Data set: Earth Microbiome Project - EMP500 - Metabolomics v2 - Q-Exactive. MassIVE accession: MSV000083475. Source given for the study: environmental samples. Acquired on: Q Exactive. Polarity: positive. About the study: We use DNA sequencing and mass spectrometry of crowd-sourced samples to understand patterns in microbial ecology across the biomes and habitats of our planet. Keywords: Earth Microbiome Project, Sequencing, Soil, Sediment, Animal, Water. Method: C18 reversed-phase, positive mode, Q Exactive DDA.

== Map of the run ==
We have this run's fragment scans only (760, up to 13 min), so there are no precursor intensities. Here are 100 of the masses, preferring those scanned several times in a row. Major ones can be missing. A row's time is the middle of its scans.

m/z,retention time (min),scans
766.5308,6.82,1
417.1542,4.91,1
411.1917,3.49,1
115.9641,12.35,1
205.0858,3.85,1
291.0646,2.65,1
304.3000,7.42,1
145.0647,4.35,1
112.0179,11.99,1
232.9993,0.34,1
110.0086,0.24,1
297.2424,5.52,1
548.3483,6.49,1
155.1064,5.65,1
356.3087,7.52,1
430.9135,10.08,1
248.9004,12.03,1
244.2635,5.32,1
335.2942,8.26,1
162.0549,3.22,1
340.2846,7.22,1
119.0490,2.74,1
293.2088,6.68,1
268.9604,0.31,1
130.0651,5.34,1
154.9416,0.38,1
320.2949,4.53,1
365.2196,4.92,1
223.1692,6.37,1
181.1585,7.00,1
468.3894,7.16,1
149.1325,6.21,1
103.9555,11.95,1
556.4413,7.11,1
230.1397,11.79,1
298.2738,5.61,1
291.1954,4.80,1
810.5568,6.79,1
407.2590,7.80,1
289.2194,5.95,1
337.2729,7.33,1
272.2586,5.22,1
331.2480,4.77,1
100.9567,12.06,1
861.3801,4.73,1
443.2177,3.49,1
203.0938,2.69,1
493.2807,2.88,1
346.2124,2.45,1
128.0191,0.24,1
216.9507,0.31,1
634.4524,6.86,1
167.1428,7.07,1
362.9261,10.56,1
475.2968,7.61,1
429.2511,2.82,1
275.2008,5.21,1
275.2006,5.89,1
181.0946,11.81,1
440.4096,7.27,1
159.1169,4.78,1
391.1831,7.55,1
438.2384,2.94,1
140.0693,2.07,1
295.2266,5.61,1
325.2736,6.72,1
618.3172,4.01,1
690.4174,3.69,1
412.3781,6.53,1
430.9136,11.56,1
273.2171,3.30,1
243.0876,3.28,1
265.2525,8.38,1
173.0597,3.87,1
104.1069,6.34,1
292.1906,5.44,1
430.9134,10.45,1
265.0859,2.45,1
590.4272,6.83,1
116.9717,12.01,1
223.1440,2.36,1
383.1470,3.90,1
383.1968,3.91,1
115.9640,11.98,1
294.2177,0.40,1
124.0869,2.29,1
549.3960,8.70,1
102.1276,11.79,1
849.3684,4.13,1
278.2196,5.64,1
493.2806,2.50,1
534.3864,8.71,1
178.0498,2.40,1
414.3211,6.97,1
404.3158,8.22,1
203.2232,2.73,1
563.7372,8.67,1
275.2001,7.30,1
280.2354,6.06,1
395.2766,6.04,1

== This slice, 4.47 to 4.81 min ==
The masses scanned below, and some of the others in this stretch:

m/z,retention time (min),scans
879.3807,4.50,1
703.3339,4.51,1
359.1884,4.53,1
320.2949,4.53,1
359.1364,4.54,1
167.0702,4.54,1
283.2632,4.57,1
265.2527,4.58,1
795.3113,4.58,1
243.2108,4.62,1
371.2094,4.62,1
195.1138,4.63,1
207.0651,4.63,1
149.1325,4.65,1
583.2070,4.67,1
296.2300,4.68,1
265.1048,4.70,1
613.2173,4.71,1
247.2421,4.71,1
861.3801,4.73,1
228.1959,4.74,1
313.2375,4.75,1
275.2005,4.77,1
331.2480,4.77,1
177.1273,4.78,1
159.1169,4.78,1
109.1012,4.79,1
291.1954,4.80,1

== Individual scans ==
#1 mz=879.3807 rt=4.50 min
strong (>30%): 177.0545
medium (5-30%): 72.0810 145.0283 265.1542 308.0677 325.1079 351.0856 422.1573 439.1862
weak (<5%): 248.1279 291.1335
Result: Ion formula probably C48H55N4O12+. (p = 0.89).
Peak assignments:
72.0810: C4H10N+
145.0283: C9H5O2+
177.0545: C10H9O3+
265.1542: C14H21N2O3+
291.1335: C15H19N2O4+
351.0856: C20H15O6+
439.1862: C24H27N2O6+

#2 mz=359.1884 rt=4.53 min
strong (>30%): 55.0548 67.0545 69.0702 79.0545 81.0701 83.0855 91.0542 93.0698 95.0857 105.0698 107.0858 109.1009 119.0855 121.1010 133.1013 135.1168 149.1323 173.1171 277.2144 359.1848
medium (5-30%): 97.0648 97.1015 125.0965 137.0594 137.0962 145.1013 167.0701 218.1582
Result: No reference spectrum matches. Ranked ion formulas (unconfirmed): C18H31O5S+, score 0.24. Small ions: 173.1171 C9H17O3+, 167.0701 C9H11O3+, 149.1323 C11H17+, 145.1013 C11H13+, 137.0962 C9H13O+, 135.1168 C10H15+, 133.1013 C10H13+, 125.0965 C8H13O+, 121.1010 C9H13+, 119.0855 C9H11+, 109.1009 C8H13+, 107.0858 C8H11+, 105.0698 C8H9+, 97.1015 C7H13+, 97.0648 C6H9O+, 95.0857 C7H11+, 93.0698 C7H9+, 91.0542 C7H7+, 83.0855 C6H11+, 81.0701 C6H9+, 79.0545 C6H7+, 69.0702 C5H9+, 67.0545 C5H7+. Often a marker: 91.0542 (benzyl or tropylium); isomers are possible.

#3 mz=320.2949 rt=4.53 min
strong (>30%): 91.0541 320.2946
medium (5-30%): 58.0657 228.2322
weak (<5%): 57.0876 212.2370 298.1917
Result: Likely formula C21H38NO ([M]+, ion C21H38NO+). (p = 0.94). Class: Benzene and substituted derivatives.
Peak assignments:
58.0657: C3H8N+
91.0541: C7H7+
212.2370: C14H30N+
228.2322: C14H30NO+ loss of C7H8
320.2946: C21H38NO+ precursor
Structure candidates for C21H38NO [M]+, most likely first:
benzyl-(12-hydroxydodecyl)-dimethylazanium, C[N+](C)(CCCCCCCCCCCCO)Cc1ccccc1 (0.48)
benzyl-(2-hydroxydodecyl)-dimethylazanium, CCCCCCCCCCC(O)C[N+](C)(C)Cc1ccccc1 (0.12)
benzyl-(11-hydroxydodecyl)-dimethylazanium, CC(O)CCCCCCCCCC[N+](C)(C)Cc1ccccc1 (0.10)
something else (0.30)

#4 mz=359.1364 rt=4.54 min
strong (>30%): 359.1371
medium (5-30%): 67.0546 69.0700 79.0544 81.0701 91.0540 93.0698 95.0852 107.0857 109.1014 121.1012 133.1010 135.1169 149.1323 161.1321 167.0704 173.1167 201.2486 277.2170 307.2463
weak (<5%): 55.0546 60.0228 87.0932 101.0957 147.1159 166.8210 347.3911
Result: Likely COc1cc(C=CC(=O)NCCc2c[nH]c3ccccc23)ccc1O (C20H20N2O3, [M+Na]+). This ion alone may not settle the call. (p = 0.71).
Peak assignments:
55.0546: C4H7+
67.0546: C5H7+
69.0700: C5H9+
79.0544: C6H7+
81.0701: C6H9+
91.0540: C7H7+ benzyl/tropylium
93.0698: C7H9+
95.0852: C7H11+
101.0957: C6H13O+
107.0857: C8H11+
109.1014: C8H13+
121.1012: C9H13+
133.1010: C10H13+
135.1169: C10H15+
147.1159: C11H15+
161.1321: C12H17+
167.0704: C9H11O3+
359.1371: C20H20N2NaO3+ precursor

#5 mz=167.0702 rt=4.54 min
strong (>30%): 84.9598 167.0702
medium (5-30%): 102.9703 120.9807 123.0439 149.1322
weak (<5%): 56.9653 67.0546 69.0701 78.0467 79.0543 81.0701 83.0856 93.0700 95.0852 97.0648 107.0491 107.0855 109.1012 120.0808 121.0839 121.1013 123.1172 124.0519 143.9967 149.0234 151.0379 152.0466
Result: Ion formula C9H11O3+; adduct and structure open. This scan alone may not settle the call.

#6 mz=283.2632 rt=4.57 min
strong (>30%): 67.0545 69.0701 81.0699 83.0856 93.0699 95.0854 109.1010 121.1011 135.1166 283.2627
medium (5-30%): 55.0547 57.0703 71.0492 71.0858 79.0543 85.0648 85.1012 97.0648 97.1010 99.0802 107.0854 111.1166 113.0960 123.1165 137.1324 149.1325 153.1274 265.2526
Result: Likely formula C18H34O2 ([M+H]+, ion C18H35O2+). (p = 0.80).
Peak assignments:
55.0547: C4H7+
57.0703: C4H9+
67.0545: C5H7+
69.0701: C5H9+
71.0492: C4H7O+
71.0858: C5H11+
79.0543: C6H7+
81.0699: C6H9+
83.0856: C6H11+
85.0648: C5H9O+
85.1012: C6H13+
93.0699: C7H9+
95.0854: C7H11+
97.0648: C6H9O+
97.1010: C7H13+
99.0802: C6H11O+
107.0854: C8H11+
109.1010: C8H13+
111.1166: C8H15+
113.0960: C7H13O+
121.1011: C9H13+
123.1165: C9H15+
135.1166: C10H15+
137.1324: C10H17+
149.1325: C11H17+
153.1274: C10H17O+
265.2526: C18H33O+ loss of H2O
283.2627: C18H35O2+ precursor

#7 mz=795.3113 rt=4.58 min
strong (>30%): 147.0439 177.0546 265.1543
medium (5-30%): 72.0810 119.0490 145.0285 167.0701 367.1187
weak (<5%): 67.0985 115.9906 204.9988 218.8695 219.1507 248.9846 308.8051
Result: Ion formula probably C44H47N2O12+. (p = 0.70).
Peak assignments:
72.0810: C4H10N+
119.0490: C8H7O+
145.0285: C9H5O2+
147.0439: C9H7O2+
167.0701: C9H11O3+
177.0546: C10H9O3+
265.1543: C14H21N2O3+

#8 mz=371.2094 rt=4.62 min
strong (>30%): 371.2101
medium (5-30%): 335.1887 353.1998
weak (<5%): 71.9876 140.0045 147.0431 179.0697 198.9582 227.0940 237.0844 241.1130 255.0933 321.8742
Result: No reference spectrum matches. Ranked ion formulas (unconfirmed): C19H32ClN2O3+, score 0.13. Neutral losses: H2O to 353.1998, 2 H2O to 335.1887.

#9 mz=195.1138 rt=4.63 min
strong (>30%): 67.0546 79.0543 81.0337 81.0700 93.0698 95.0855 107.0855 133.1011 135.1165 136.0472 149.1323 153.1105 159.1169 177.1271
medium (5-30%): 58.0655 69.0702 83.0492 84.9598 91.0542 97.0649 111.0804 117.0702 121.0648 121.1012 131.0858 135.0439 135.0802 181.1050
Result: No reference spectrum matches. No confident formula. Small ions: 159.1169 C12H15+, 135.0802 C9H11O+, 133.1011 C10H13+, 131.0858 C10H11+, 121.1012 C9H13+, 121.0648 C8H9O+, 117.0702 C9H9+, 111.0804 C7H11O+, 107.0855 C8H11+, 97.0649 C6H9O+, 95.0855 C7H11+, 93.0698 C7H9+, 91.0542 C7H7+, 83.0492 C5H7O+, 81.0700 C6H9+, 81.0337 C5H5O+, 79.0543 C6H7+, 69.0702 C5H9+, 67.0546 C5H7+, 58.0655 C3H8N+.

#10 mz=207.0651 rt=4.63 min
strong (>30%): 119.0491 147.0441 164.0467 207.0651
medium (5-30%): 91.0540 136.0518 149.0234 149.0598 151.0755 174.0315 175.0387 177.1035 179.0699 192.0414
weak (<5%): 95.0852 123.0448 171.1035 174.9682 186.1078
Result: Ion formula C11H11O4+; adduct and structure open. (p = 1.00).
Peak assignments:
91.0540: C7H7+
119.0491: C8H7O+ loss of C3H4O3
123.0448: C7H7O2+ loss of C4H4O2
136.0518: C8H8O2+•
147.0441: C9H7O2+ loss of C2H4O2
149.0234: C8H5O3+ loss of C3H6O
149.0598: C9H9O2+ loss of C2H2O2
151.0755: C9H11O2+ loss of C2O2
164.0467: C9H8O3+•
174.0315: C10H6O3+•
175.0387: C10H7O3+ loss of CH4O
179.0699: C10H11O3+ loss of CO
192.0414: C10H8O4+•
207.0651: C11H11O4+ precursor

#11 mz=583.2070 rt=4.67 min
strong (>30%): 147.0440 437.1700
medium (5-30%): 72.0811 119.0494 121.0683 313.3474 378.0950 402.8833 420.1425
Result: Ion formula probably C33H31N2O8+. (p = 0.51).
Peak assignments:
72.0811: C4H10N+
119.0494: C8H7O+
147.0440: C9H7O2+
437.1700: C24H25N2O6+

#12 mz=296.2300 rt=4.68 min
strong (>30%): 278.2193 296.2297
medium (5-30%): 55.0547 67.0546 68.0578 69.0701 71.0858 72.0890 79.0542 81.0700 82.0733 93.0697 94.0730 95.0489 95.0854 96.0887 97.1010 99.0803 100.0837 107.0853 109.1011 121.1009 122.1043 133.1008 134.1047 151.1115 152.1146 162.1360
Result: Ion formula C18H31O3+; adduct and structure open. The selected precursor is its M+1 isotope peak. (p = 0.98)

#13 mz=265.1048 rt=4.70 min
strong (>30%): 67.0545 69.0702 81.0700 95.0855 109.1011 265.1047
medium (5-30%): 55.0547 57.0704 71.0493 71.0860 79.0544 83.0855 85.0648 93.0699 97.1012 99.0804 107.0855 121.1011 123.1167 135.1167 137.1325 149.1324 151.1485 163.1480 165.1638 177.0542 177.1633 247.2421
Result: Likely formula C12H18O5 ([M+Na]+, ion C12H18NaO5+). This scan alone may not settle the call. (p = 0.72).
Peak assignments:
55.0547: C4H7+
57.0704: C4H9+
67.0545: C5H7+
69.0702: C5H9+
71.0493: C4H7O+
71.0860: C5H11+
79.0544: C6H7+
81.0700: C6H9+
83.0855: C6H11+
85.0648: C5H9O+
93.0699: C7H9+
95.0855: C7H11+
97.1012: C7H13+
99.0804: C6H11O+
107.0855: C8H11+
109.1011: C8H13+
121.1011: C9H13+
123.1167: C9H15+
135.1167: C10H15+
137.1325: C10H17+
177.0542: C10H9O3+
265.1047: C12H18NaO5+ precursor

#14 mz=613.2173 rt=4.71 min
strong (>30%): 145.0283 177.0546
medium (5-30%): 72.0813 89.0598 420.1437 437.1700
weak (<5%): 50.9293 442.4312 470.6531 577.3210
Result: Ion formula probably C34H33N2O9+. (p = 0.63).
Peak assignments:
72.0813: C4H10N+
145.0283: C9H5O2+
177.0546: C10H9O3+
420.1437: C24H22NO6+
437.1700: C24H25N2O6+

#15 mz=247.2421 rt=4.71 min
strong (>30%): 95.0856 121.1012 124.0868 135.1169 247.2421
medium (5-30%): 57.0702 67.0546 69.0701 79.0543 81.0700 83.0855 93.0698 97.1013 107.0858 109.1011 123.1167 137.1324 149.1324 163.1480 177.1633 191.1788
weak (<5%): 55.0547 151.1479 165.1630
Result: Ion formula C18H31+; adduct and structure open. (p = 1.00).
Peak assignments:
55.0547: C4H7+
57.0702: C4H9+
67.0546: C5H7+
69.0701: C5H9+
79.0543: C6H7+
81.0700: C6H9+
83.0855: C6H11+
93.0698: C7H9+
95.0856: C7H11+
97.1013: C7H13+
107.0858: C8H11+
109.1011: C8H13+
121.1012: C9H13+
123.1167: C9H15+
135.1169: C10H15+
137.1324: C10H17+
149.1324: C11H17+ loss of C7H14
151.1479: C11H19+ loss of C7H12
163.1480: C12H19+ loss of C6H12
165.1630: C12H21+ loss of C6H10
177.1633: C13H21+ loss of C5H10
191.1788: C14H23+ loss of C4H8
247.2421: C18H31+ precursor
Structure candidates, most likely first:
octadeca-7,9,12-trien-6-ol, CCCCCC=CCC=CC=CC(O)CCCCC as [M+H-H2O]+ (0.16)
octadeca-9,12,15-trien-8-ol, CCC=CCC=CCC=CC(O)CCCCCCC as [M+H-H2O]+ (0.08)
octadeca-3,6,9,12-tetraene, CCC=CCC=CCC=CCC=CCCCCC as [M+H]+ (0.06)
something else (0.70)

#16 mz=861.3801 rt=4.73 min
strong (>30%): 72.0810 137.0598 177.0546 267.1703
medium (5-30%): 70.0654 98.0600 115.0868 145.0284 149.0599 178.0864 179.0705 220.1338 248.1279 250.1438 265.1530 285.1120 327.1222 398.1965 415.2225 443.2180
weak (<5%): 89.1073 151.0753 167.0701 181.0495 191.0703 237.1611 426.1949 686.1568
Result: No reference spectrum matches. No confident formula. Small ions: 137.0598 C8H9O2+, 115.0868 C5H11N2O+, 98.0600 C5H8NO+, 72.0810 C4H10N+, 70.0654 C4H8N+. Often a marker: 70.0654 (proline immonium); isomers are possible.

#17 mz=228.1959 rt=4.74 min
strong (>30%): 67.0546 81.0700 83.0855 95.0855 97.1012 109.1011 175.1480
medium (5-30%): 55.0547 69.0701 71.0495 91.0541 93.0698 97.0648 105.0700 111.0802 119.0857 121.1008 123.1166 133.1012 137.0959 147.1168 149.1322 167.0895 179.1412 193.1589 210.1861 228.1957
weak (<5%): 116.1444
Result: Ion formula C13H26NO2+; adduct and structure open. (p = 1.00). Class: Fatty Acyls.
Peak assignments:
55.0547: C4H7+
67.0546: C5H7+
69.0701: C5H9+
71.0495: C4H7O+
81.0700: C6H9+
83.0855: C6H11+
91.0541: C7H7+
93.0698: C7H9+
95.0855: C7H11+
97.0648: C6H9O+
97.1012: C7H13+
105.0700: C8H9+
109.1011: C8H13+
111.0802: C7H11O+
119.0857: C9H11+
121.1008: C9H13+
123.1166: C9H15+
133.1012: C10H13+
147.1168: C11H15+
149.1322: C11H17+
175.1480: C13H19+ loss of 2 H2O + NH3
193.1589: C13H21O+ loss of H2O + NH3
210.1861: C13H24NO+ loss of H2O
228.1957: C13H26NO2+ precursor

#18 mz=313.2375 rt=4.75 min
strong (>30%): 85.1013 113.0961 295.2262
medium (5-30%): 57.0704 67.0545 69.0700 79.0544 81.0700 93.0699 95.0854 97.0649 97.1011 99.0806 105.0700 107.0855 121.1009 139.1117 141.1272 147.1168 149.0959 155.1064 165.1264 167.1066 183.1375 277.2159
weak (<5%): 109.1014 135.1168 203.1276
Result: Ion formula C18H33O4+; adduct and structure open. (p = 0.99).
Peak assignments:
57.0704: C4H9+
67.0545: C5H7+
69.0700: C5H9+
79.0544: C6H7+
81.0700: C6H9+
85.1013: C6H13+
93.0699: C7H9+
95.0854: C7H11+
97.0649: C6H9O+
97.1011: C7H13+
99.0806: C6H11O+
105.0700: C8H9+
107.0855: C8H11+
109.1014: C8H13+
113.0961: C7H13O+
121.1009: C9H13+
135.1168: C10H15+
139.1117: C9H15O+
141.1272: C9H17O+
147.1168: C11H15+
149.0959: C10H13O+
155.1064: C9H15O2+
165.1264: C11H17O+
167.1066: C10H15O2+
183.1375: C11H19O2+
203.1276: C10H19O4+
277.2159: C18H29O2+ loss of 2 H2O
295.2262: C18H31O3+ loss of H2O

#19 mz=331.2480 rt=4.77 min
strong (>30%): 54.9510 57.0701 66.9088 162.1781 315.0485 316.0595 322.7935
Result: Ion formula probably C18H35O5+. This ion alone may not settle the call.

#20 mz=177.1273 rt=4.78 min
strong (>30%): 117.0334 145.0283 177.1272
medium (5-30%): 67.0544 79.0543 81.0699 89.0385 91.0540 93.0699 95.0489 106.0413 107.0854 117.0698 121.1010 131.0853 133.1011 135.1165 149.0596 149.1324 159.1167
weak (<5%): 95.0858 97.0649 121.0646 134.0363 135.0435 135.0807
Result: Ion formula C12H17O+; adduct and structure open.

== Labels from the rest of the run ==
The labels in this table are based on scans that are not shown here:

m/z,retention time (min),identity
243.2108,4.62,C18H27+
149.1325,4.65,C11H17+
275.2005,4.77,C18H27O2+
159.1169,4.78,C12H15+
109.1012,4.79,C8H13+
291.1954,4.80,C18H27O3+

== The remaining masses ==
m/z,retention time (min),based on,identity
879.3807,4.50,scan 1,tentatively C48H55N4O12+
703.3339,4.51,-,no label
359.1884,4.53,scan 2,no label
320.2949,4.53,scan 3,probably C21H38NO [M]+
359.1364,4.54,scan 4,"likely COc1cc(C=CC(=O)NCCc2c[nH]c3ccccc23)ccc1O, C20H20N2O3 [M+Na]+"
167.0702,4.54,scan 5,probably C9H11O3+
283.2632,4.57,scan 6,probably C18H34O2 [M+H]+
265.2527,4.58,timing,probably [M+H-H2O]+ of the molecule that gives 283.2632 (C18H34O2)
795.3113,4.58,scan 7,tentatively C44H47N2O12+
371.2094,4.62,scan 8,no label
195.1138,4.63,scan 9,no label
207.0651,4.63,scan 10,C11H11O4+
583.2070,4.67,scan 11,tentatively C33H31N2O8+
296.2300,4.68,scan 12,perhaps an isotope peak of C18H31O3+
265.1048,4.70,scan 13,probably C12H18O5 [M+Na]+
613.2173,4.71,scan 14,tentatively C34H33N2O9+
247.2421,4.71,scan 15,C18H31+
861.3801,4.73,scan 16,no label
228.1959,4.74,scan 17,C13H26NO2+
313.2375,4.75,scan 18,C18H33O4+
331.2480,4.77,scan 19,tentatively C18H35O5+
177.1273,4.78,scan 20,probably C12H17O+

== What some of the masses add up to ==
- At 4.57 min, 2 masses probably come from one molecule, C18H34O2: 283.2632 [M+H]+ and 265.2527 [M+H-H2O]+.